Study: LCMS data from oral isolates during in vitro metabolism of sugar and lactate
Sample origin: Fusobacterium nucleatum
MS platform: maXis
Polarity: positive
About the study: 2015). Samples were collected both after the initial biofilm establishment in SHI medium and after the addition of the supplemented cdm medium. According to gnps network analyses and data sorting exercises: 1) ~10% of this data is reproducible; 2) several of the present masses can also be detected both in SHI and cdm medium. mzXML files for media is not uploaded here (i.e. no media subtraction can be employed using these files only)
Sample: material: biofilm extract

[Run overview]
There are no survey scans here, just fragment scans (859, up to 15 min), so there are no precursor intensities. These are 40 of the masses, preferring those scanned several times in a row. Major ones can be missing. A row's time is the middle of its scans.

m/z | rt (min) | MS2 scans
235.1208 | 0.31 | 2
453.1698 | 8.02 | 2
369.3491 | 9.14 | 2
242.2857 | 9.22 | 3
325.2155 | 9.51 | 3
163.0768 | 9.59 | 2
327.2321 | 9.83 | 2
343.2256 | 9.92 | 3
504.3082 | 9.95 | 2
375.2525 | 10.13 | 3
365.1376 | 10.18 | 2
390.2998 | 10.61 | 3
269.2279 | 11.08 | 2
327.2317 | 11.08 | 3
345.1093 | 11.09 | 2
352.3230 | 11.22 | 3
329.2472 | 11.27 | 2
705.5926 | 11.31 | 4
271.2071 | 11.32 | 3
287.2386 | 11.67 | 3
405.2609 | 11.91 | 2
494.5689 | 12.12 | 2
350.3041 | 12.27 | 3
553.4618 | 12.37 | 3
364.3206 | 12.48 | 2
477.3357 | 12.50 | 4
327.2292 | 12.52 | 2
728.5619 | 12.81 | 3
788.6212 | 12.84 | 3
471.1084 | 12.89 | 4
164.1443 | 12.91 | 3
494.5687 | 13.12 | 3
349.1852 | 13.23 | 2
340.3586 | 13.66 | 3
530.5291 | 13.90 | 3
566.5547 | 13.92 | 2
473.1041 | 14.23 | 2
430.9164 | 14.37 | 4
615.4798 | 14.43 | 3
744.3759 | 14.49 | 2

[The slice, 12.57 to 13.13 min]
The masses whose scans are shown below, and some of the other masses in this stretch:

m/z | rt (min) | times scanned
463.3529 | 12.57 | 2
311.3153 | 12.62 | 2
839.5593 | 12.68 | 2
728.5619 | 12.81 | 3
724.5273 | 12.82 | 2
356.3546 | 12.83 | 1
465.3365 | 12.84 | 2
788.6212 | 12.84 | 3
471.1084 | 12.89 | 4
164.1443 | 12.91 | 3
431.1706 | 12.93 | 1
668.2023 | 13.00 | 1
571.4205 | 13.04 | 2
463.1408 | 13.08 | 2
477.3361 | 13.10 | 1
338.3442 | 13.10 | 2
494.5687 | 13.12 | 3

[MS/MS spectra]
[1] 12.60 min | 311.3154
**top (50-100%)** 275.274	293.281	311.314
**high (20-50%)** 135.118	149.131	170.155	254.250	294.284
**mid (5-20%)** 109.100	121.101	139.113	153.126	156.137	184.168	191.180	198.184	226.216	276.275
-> A weak lead: FA 20:1 amide, C20H39NO, [M+H]+. The selected precursor is its M+1 isotope peak. (p = 0.63)

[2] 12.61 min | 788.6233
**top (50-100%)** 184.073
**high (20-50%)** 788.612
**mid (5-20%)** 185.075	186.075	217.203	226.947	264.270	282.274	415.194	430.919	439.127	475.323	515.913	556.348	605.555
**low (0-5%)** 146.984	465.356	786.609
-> C44H87NO8P+; most likely C44H86NO8P as [M+H]+. No structure assigned. (p = 0.81). Class: Glycerophospholipids.
Peak formulas, by exact mass:
- 465.356 C28H49O5+
- 264.270 C18H34N+
- 146.984 C4H4O4P+

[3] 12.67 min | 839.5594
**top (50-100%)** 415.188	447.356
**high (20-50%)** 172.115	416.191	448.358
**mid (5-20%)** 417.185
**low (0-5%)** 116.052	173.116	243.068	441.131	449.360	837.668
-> Tentative composition C48H81NaO8P+. This ion alone may not settle the call. (p = 0.71)

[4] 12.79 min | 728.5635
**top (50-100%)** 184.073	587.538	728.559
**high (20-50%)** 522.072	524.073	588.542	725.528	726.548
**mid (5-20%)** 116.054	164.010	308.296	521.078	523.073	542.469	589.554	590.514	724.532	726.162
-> Tentative composition C41H79NO7P+. This scan alone may not settle the call. (p = 0.81).
Peak formulas, by exact mass:
- 728.559 C41H79NO7P+ precursor
- 590.514 C37H68NO4+
- 589.554 C39H73O3+
- 588.542 C35H75NO3P+
- 587.538 C39H71O3+
- 542.469 C32H65NO3P+
- 308.296 C20H38NO+
- 164.010 C4H7NO4P+

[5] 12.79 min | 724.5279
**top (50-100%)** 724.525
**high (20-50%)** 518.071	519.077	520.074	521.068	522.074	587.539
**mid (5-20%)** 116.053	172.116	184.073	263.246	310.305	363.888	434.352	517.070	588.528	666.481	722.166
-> Tentative composition C39H76NNaO7P+. This ion alone may not settle the call. Some main peaks are unassigned, so the spectrum may be mixed.

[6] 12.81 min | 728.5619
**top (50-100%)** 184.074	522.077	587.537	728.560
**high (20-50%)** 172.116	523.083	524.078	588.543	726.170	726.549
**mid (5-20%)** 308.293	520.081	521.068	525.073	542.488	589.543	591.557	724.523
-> Tentative composition C41H79NO7P+. (p = 0.82). Class: Glycerophospholipids.
Peak formulas, by exact mass:
- 728.560 C41H79NO7P+ precursor
- 587.537 C39H71O3+
- 542.488 C36H64NO2+
- 308.293 C20H38NO+

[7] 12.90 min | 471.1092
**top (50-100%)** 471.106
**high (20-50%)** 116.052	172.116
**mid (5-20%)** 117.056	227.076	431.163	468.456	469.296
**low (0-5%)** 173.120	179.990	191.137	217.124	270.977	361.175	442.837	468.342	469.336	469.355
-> Tentative formulas, best first: C19H23N2O10S+ 0.11.

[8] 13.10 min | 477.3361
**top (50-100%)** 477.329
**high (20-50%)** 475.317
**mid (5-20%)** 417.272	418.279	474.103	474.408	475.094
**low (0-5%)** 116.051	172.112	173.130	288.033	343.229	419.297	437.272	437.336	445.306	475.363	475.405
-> Precursor loses CH4O to 445.306.

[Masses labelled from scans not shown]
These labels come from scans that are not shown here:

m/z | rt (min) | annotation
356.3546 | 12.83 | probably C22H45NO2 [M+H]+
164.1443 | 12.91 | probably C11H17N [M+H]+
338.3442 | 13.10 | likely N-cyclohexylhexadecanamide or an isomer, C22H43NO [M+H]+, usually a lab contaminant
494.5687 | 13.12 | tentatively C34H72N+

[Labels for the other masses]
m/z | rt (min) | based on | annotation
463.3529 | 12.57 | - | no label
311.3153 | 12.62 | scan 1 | perhaps an isotope peak of C20H40NO+
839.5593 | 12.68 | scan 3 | tentatively C48H81NaO8P+
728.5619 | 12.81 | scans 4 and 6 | tentatively C41H79NO7P+
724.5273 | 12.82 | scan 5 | tentatively C39H76NNaO7P+ (the spectrum may be mixed)
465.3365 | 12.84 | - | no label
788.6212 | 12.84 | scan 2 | probably C44H86NO8P [M+H]+
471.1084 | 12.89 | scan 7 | no label
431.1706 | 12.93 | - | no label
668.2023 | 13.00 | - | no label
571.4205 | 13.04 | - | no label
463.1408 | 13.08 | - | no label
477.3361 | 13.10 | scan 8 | no label